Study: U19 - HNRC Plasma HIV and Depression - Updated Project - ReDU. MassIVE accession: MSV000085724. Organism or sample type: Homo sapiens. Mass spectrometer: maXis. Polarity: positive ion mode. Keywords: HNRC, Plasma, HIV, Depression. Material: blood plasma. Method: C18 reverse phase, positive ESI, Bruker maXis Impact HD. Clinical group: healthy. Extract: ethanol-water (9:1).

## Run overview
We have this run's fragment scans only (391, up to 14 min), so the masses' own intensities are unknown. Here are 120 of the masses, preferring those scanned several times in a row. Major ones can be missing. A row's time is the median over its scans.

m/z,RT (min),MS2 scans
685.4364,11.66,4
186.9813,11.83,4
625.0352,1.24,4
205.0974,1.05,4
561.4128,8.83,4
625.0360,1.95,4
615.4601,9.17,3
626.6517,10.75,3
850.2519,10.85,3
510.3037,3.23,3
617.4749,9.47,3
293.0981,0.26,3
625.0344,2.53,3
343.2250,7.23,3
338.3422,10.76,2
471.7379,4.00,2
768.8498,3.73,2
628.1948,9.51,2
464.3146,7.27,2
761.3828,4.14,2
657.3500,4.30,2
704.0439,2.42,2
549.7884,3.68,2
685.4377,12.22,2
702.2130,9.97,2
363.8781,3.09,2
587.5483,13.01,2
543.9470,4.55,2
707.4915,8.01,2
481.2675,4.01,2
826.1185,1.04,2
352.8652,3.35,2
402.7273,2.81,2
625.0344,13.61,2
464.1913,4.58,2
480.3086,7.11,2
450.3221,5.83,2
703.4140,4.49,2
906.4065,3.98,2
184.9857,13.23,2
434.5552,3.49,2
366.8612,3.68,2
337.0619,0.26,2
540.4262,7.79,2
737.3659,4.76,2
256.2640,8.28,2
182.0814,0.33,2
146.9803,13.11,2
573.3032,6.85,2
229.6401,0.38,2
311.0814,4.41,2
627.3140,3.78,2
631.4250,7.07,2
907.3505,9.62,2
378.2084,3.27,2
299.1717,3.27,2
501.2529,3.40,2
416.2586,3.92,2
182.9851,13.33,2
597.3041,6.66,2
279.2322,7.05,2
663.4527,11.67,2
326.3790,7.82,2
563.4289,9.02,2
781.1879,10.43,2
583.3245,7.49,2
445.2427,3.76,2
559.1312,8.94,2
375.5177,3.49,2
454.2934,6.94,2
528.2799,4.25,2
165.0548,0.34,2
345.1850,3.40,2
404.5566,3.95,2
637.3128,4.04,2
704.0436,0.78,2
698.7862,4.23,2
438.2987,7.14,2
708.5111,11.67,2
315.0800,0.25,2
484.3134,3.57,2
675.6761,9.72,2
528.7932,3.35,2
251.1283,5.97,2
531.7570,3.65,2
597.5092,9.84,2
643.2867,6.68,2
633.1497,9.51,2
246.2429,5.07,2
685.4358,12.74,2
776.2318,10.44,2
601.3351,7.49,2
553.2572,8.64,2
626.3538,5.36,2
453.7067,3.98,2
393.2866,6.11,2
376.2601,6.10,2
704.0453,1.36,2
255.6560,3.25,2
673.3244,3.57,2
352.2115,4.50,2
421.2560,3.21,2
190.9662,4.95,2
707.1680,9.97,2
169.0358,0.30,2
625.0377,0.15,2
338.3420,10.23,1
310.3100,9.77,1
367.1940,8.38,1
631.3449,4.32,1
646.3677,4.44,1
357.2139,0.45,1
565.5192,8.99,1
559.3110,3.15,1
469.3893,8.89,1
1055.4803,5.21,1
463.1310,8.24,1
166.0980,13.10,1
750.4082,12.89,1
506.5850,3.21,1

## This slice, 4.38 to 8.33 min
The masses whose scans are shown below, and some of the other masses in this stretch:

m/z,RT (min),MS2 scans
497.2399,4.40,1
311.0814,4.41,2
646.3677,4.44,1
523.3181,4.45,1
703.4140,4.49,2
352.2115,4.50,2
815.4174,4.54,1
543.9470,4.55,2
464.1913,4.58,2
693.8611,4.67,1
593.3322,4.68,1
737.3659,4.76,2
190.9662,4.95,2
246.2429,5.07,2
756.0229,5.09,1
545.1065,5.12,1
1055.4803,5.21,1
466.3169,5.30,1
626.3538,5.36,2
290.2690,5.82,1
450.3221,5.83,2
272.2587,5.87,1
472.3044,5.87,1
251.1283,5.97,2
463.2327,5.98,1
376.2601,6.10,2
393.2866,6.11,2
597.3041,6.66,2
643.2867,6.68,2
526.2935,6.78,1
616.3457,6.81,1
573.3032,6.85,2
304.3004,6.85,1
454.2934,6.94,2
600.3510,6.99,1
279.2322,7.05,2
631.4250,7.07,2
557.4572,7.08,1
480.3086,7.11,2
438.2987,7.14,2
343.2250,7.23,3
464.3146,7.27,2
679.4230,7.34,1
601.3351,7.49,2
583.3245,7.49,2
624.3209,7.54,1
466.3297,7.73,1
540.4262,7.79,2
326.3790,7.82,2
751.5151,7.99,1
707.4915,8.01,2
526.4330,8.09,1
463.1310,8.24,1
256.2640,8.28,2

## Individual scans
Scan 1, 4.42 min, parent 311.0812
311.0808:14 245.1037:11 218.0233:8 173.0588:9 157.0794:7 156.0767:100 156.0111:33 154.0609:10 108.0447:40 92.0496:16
[M+H]+ of C12H14N4O4S, probably Sulfadimethoxine, COc1cc(NS(=O)(=O)c2ccc(N)cc2)nc(OC)n1. Likely class: Benzene and substituted derivatives.
Chance of each structure for C12H14N4O4S [M+H]+: 79% Sulfadimethoxine, COc1cc(NS(=O)(=O)c2ccc(N)cc2)nc(OC)n1; 9% sulphamoprine, COc1cc(OC)nc(NS(=O)(=O)c2ccc(N)cc2)n1; 5% Sulfadoxine, COc1ncnc(NS(=O)(=O)c2ccc(N)cc2)c1OC; 7% none of these
Peak assignments: 92.0496 = C6H6N+; 108.0447 = C6H6NO+; 154.0609 = C6H8N3O2+ (C6H7NO2S lost); 156.0111 = C6H6NO2S+ (C6H9N3O2 lost); 156.0767 = C6H10N3O2+ (C6H5NO2S lost); 218.0233 = C6H8N3O4S+ (C6H7N lost); 245.1037 = C12H13N4O2+ (H2O2S lost); 311.0808 = precursor

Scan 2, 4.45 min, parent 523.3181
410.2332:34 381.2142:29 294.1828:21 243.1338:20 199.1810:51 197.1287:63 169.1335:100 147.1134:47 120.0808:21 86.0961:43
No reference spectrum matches. No formula scored well. Fragments with one fitting formula: 147.1134 C6H15N2O2+, 120.0808 C8H10N+, 86.0961 C5H12N+. Often a marker: 120.0808 (phenylalanine immonium), 86.0961 (leucine or isoleucine immonium); isomers are possible.

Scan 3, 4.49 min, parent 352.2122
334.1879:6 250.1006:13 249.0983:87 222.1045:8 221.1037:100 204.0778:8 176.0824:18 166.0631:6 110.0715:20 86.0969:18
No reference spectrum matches. No formula scored well. Fragments with one fitting formula: 110.0715 C5H8N3+, 86.0969 C5H12N+. Often a marker: 110.0715 (histidine immonium), 86.0969 (leucine or isoleucine immonium); isomers are possible.

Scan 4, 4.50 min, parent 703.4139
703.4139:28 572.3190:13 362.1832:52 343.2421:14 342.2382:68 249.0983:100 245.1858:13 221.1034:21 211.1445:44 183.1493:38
Likely formula C34H54N8O8 ([M+H]+, ion C34H55N8O8+).
Peak assignments: 183.1493 = C10H19N2O+; 211.1445 = C11H19N2O2+; 221.1034 = C10H13N4O2+; 245.1858 = C12H25N2O3+; 249.0983 = C11H13N4O3+; 342.2382 = C17H32N3O4+; 362.1832 = C17H24N5O4+; 572.3190 = C28H42N7O6+ (C6H13NO2 lost); 703.4139 = precursor

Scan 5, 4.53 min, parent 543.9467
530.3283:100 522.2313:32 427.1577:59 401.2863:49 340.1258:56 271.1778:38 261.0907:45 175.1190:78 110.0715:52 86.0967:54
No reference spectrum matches. No formula scored well. Fragments with one fitting formula: 110.0715 C5H8N3+, 86.0967 C5H12N+. Often a marker: 110.0715 (histidine immonium), 86.0967 (leucine or isoleucine immonium); isomers are possible.

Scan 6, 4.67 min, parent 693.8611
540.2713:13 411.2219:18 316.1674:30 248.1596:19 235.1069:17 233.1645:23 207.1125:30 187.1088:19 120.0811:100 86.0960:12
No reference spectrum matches. No formula scored well. Fragments with one fitting formula: 120.0811 C8H10N+, 86.0960 C5H12N+. Often a marker: 120.0811 (phenylalanine immonium); isomers are possible.

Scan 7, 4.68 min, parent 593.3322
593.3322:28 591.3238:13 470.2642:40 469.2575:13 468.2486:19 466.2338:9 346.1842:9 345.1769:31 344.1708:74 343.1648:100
Likely formula C33H44N4O6 ([M+H]+, ion C33H45N4O6+).
Chance of each structure for C33H44N4O6 [M+H]+: 12% CCC1=C(C)C(=O)NC1CC1=NC(=Cc2[nH]c(CC3NC(=O)C(CC)C3C)c(C)c2CCC(=O)O)C(CCC(=O)O)=C1C (in silico); 4% CCC=C(C)C(Cc1[nH]c(C=C2N=C(CC3NC(=O)C(C)=C3CC)C(C)=C2CCC(=O)O)c(CCC(=O)O)c1C)NC=O; 84% none of these
Peak assignments: 343.1648 = C19H23N2O4+; 344.1708 = C14H24N4O6+•; 466.2338 = C26H32N3O5+ (C7H13NO lost); 468.2486 = C26H34N3O5+ (C7H11NO lost); 470.2642 = C26H36N3O5+ (C7H9NO lost); 593.3322 = precursor

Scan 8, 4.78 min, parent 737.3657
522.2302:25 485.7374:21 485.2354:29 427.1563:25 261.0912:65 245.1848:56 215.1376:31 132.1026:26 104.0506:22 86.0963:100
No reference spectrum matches. No formula scored well. Fragments with one fitting formula: 132.1026 C6H14NO2+, 86.0963 C5H12N+. Often a marker: 86.0963 (leucine or isoleucine immonium); isomers are possible.

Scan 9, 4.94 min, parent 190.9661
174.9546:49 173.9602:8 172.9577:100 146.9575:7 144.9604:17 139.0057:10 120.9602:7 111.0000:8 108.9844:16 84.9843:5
Likely formula C7H4Cl2O2 ([M+H]+, ion C7H5Cl2O2+).

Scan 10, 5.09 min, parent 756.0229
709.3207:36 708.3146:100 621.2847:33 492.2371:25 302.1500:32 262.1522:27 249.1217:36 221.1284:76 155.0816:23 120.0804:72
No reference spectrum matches. No formula scored well. Fragments with one fitting formula: 155.0816 C7H11N2O2+, 120.0804 C8H10N+. Often a marker: 120.0804 (phenylalanine immonium); isomers are possible.

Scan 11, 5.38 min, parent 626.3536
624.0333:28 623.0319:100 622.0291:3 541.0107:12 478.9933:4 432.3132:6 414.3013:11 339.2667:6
Likely formula C32H51NO11 ([M+H]+, ion C32H52NO11+). Much of the strong signal is not assigned to this ion.

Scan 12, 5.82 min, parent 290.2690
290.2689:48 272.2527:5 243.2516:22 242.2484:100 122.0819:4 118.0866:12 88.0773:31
Best ion formula, uncertain: C16H36NO3+.
Chance of each structure for C16H36NO3 [M]+: 43% dodecyl-hydroxy-bis(2-hydroxyethyl)azanium, CCCCCCCCCCCC[N+](O)(CCO)CCO; 57% none of these
Peak assignments: 118.0866 = C5H12NO2+ (C11H24O lost); 242.2484 = C15H32NO+ (CH4O2 lost); 290.2689 = precursor

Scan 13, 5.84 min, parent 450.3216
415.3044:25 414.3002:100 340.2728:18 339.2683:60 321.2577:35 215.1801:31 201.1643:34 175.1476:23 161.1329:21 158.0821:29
Putatively Glycoursodeoxycholic acid (C26H43NO5, [M+H]+): CC(CCC(=O)NCC(=O)O)C1CCC2C3C(O)CC4CC(O)CCC4(C)C3CCC12C Ambiguous: glycodeoxycholic acid (CC(CCC(=O)NCC(=O)O)C1CCC2C3CCC4CC(O)CCC4(C)C3CC(O)C12C) fits too.
Peak assignments: 158.0821 = C7H12NO3+; 161.1329 = C12H17+; 175.1476 = C13H19+; 201.1643 = C15H21+; 215.1801 = C16H23+; 321.2577 = C24H33+; 339.2683 = C24H35O+; 414.3002 = C26H40NO3+ (2 H2O lost)

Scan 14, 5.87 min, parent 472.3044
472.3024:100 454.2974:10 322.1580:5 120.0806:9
Appears at about the same time as scan 13, and together they fit one molecule, C26H43NO5, as [M+H]+ there and [M+Na]+ here. So this ion is probably C26H43NNaO5+.

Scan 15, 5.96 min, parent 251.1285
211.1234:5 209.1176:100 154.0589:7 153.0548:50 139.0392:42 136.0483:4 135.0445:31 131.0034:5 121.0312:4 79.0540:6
Likely formula C14H18O4 ([M+H]+, ion C14H19O4+).
Peak assignments: 79.0540 = C6H7+ (C8H12O4 lost); 135.0445 = C8H7O2+ (C6H12O2 lost); 139.0392 = C7H7O3+ (C7H12O lost); 153.0548 = C8H9O3+ (C6H10O lost); 209.1176 = C12H17O3+ (C2H2O lost)

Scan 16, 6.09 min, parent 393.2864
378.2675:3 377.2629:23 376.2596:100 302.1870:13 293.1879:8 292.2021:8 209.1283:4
Tentatively CC(C)(C)C(=O)Nc1cc(NC(=O)C(C)(C)C)cc(NC(=O)C(C)(C)C)c1 (C21H33N3O3, [M+NH4]+). Likely class: Benzene and substituted derivatives.
Chance of each structure for C21H33N3O3 [M+NH4]+: 67% CC(C)(C)C(=O)Nc1cc(NC(=O)C(C)(C)C)cc(NC(=O)C(C)(C)C)c1; 5% N-[3,5-bis(2-methylbutanoylamino)phenyl]-2-methylbutanamide, CCC(C)C(=O)Nc1cc(NC(=O)C(C)CC)cc(NC(=O)C(C)CC)c1; 28% none of these
Peak assignments: 209.1283 = C11H17N2O2+ (C10H20N2O lost); 292.2021 = C16H26N3O2+ (C5H11NO lost); 302.1870 = C19H26O3+•; 376.2596 = C21H34N3O3+ (NH3 lost)

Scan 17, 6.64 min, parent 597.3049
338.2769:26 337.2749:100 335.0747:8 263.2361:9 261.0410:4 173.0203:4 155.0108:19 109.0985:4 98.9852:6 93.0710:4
A weak lead: LPI 18:2, C27H49O12P, [M+H]+.
Peak assignments: 93.0710 = C7H9+; 98.9852 = H4O4P+; 155.0108 = C3H8O5P+; 173.0203 = C3H10O6P+; 335.0747 = C9H20O11P+; 337.2749 = C21H37O3+

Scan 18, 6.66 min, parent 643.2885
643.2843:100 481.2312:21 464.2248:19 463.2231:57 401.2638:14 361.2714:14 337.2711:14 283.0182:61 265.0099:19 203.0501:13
A weak lead: LPI 20:4, C29H49O12P, [M+Na]+.
Peak assignments: 283.0182 = C6H13NaO9P+; 337.2711 = C19H38NaO3+; 361.2714 = C21H38NaO3+; 463.2231 = C23H37NaO6P+ (C6H12O6 lost); 481.2312 = C23H39NaO7P+ (C6H10O5 lost); 643.2843 = precursor

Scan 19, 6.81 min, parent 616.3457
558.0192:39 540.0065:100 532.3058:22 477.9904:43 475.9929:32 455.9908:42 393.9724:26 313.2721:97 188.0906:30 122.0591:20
Likely formula C27H54NO12P ([M+H]+, ion C27H55NO12P+). Much of the strong signal is not assigned to this ion.

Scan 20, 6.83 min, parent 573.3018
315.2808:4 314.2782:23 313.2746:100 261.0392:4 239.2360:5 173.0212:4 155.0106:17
Likely the lipid LPI 16:0 (C25H49O12P, [M+H]+).
Peak assignments: 155.0106 = C3H8O5P+; 173.0212 = C3H10O6P+; 261.0392 = C13H9O6+; 313.2746 = C19H37O3+

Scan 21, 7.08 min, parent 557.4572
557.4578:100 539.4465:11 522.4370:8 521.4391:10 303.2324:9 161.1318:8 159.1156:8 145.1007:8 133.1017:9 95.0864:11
Best ion formula, uncertain: C36H61O4+.

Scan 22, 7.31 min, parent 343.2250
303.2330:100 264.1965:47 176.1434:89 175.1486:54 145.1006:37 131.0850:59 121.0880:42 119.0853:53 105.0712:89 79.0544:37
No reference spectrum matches. No formula scored well. Fragments with one fitting formula: 131.0850 C10H11+, 119.0853 C9H11+, 79.0544 C6H7+.

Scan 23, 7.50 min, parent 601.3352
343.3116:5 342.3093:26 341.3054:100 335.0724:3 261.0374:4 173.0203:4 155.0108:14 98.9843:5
Likely the lipid LPI 18:0 (C27H53O12P, [M+H]+).
Peak assignments: 98.9843 = H4O4P+; 155.0108 = C3H8O5P+; 341.3054 = C21H41O3+

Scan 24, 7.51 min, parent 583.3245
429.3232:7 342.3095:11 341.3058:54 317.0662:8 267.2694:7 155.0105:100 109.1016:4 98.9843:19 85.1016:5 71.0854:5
Comes out with scan 23, and the two masses fit one molecule, C27H53O12P, as [M+H]+ there and [M+H-H2O]+ here. Likely the lipid LPI 18:0 (C27H53O12P, [M+H-H2O]+).
Peak assignments: 71.0854 = C5H11+; 85.1016 = C6H13+; 98.9843 = H4O4P+; 109.1016 = C8H13+; 155.0105 = C3H8O5P+; 267.2694 = C18H35O+; 341.3058 = C21H41O3+; 429.3232 = C24H45O6+ (C3H7O5P lost)

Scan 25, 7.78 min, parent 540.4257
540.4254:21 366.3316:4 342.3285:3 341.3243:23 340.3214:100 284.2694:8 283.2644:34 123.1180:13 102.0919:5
Likely formula C31H57NO6 ([M+H]+, ion C31H58NO6+).
Chance of each structure for C31H57NO6 [M+H]+: 23% CCCCCCCCCCCCCCCC(=O)OCCN1C(C)(C)CC(OC(=O)CCC(=O)O)CC1(C)C (in silico); 77% none of these
Peak assignments: 102.0919 = C5H12NO+; 123.1180 = C9H15+; 283.2644 = C18H35O2+; 340.3214 = C21H42NO2+; 540.4254 = precursor

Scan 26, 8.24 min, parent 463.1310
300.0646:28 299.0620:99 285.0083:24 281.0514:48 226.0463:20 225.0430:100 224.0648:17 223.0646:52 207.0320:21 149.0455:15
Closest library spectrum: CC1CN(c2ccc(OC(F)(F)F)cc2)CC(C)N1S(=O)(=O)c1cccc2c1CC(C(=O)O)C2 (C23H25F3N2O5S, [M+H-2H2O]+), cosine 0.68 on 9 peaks; too weak to name it. No formula scored well.

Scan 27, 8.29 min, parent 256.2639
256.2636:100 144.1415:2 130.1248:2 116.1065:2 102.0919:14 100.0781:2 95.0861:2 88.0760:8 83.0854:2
[M+H]+ of C16H33NO; a weak lead is Palmitamide, CCCCCCCCCCCCCCCC(N)=O or something close to it.
Peak assignments: 83.0854 = C6H11+ (C10H23NO lost); 88.0760 = C4H10NO+ (C12H24 lost); 95.0861 = C7H11+; 102.0919 = C5H12NO+ (C11H22 lost); 116.1065 = C6H14NO+ (C10H20 lost); 256.2636 = precursor

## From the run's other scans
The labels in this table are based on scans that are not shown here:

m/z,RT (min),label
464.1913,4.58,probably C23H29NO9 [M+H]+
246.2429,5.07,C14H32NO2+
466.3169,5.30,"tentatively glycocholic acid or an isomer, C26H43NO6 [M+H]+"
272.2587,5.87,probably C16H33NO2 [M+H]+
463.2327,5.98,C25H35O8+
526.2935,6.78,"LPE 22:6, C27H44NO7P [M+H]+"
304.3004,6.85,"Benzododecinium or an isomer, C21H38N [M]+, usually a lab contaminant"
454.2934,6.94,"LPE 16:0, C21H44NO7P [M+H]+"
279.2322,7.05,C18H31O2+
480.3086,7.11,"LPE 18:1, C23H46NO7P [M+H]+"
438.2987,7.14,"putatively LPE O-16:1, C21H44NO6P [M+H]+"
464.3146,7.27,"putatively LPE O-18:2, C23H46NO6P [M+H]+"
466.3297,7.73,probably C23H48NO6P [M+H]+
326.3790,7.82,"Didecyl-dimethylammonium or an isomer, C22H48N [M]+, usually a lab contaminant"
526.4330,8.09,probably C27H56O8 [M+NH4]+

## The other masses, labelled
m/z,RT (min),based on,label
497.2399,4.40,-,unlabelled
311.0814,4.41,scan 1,"likely Sulfadimethoxine, C12H14N4O4S [M+H]+, often an added standard"
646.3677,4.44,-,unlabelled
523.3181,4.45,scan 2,unlabelled
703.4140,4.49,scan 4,probably C34H54N8O8 [M+H]+
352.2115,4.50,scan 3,unlabelled
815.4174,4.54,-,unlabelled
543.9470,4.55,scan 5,unlabelled
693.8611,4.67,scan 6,unlabelled
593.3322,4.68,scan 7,probably C33H44N4O6 [M+H]+
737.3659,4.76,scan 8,unlabelled
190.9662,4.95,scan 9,probably C7H4Cl2O2 [M+H]+
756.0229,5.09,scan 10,unlabelled
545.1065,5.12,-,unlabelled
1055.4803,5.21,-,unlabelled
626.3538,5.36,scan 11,probably C32H51NO11 [M+H]+ (the spectrum may be mixed)
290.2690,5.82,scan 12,tentatively C16H36NO3+
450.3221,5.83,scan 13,"putatively Glycoursodeoxycholic acid or an isomer, C26H43NO5 [M+H]+"
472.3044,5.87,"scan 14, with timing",probably [M+Na]+ of the molecule that gives 450.3221 (putatively Glycoursodeoxycholic acid or an isomer)
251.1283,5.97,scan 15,probably C14H18O4 [M+H]+
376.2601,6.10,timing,"probably [M+H]+ of the molecule that gives 393.2866 (C21H33N3O3), usually a lab contaminant"
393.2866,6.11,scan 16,"tentatively CC(C)(C)C(=O)Nc1cc(NC(=O)C(C)(C)C)cc(NC(=O)C(C)(C)C)c1, C21H33N3O3 [M+NH4]+, usually a lab contaminant"
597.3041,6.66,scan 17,"tentatively LPI 18:2, C27H49O12P [M+H]+"
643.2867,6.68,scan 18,"tentatively LPI 20:4, C29H49O12P [M+Na]+"
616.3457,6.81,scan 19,probably C27H54NO12P [M+H]+ (the spectrum may be mixed)
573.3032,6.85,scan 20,"likely LPI 16:0, C25H49O12P [M+H]+"
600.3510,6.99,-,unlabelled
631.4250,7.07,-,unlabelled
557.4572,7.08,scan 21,tentatively C36H61O4+
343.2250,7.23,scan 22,unlabelled
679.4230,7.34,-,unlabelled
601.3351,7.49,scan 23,"likely LPI 18:0, C27H53O12P [M+H]+"
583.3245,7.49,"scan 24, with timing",probably [M+H-H2O]+ of the molecule that gives 601.3351 (likely LPI 18:0)
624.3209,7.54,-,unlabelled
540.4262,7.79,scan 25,probably C31H57NO6 [M+H]+
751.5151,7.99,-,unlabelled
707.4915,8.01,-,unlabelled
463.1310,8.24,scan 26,unlabelled
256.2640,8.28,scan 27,"tentatively Palmitamide or an isomer, C16H33NO [M+H]+, usually a lab contaminant"

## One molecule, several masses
- At 5.83 min, 2 masses probably come from one molecule, putatively Glycoursodeoxycholic acid or an isomer (C26H43NO5): 450.3221 [M+H]+ and 472.3044 [M+Na]+.
- At 6.11 min, 2 masses probably come from one molecule, tentatively CC(C)(C)C(=O)Nc1cc(NC(=O)C(C)(C)C)cc(NC(=O)C(C)(C)C)c1 (C21H33N3O3), usually a lab contaminant: 393.2866 [M+NH4]+ and 376.2601 [M+H]+.
- At 7.49 min, 2 masses probably come from one molecule, likely LPI 18:0 (C27H53O12P): 601.3351 [M+H]+ and 583.3245 [M+H-H2O]+.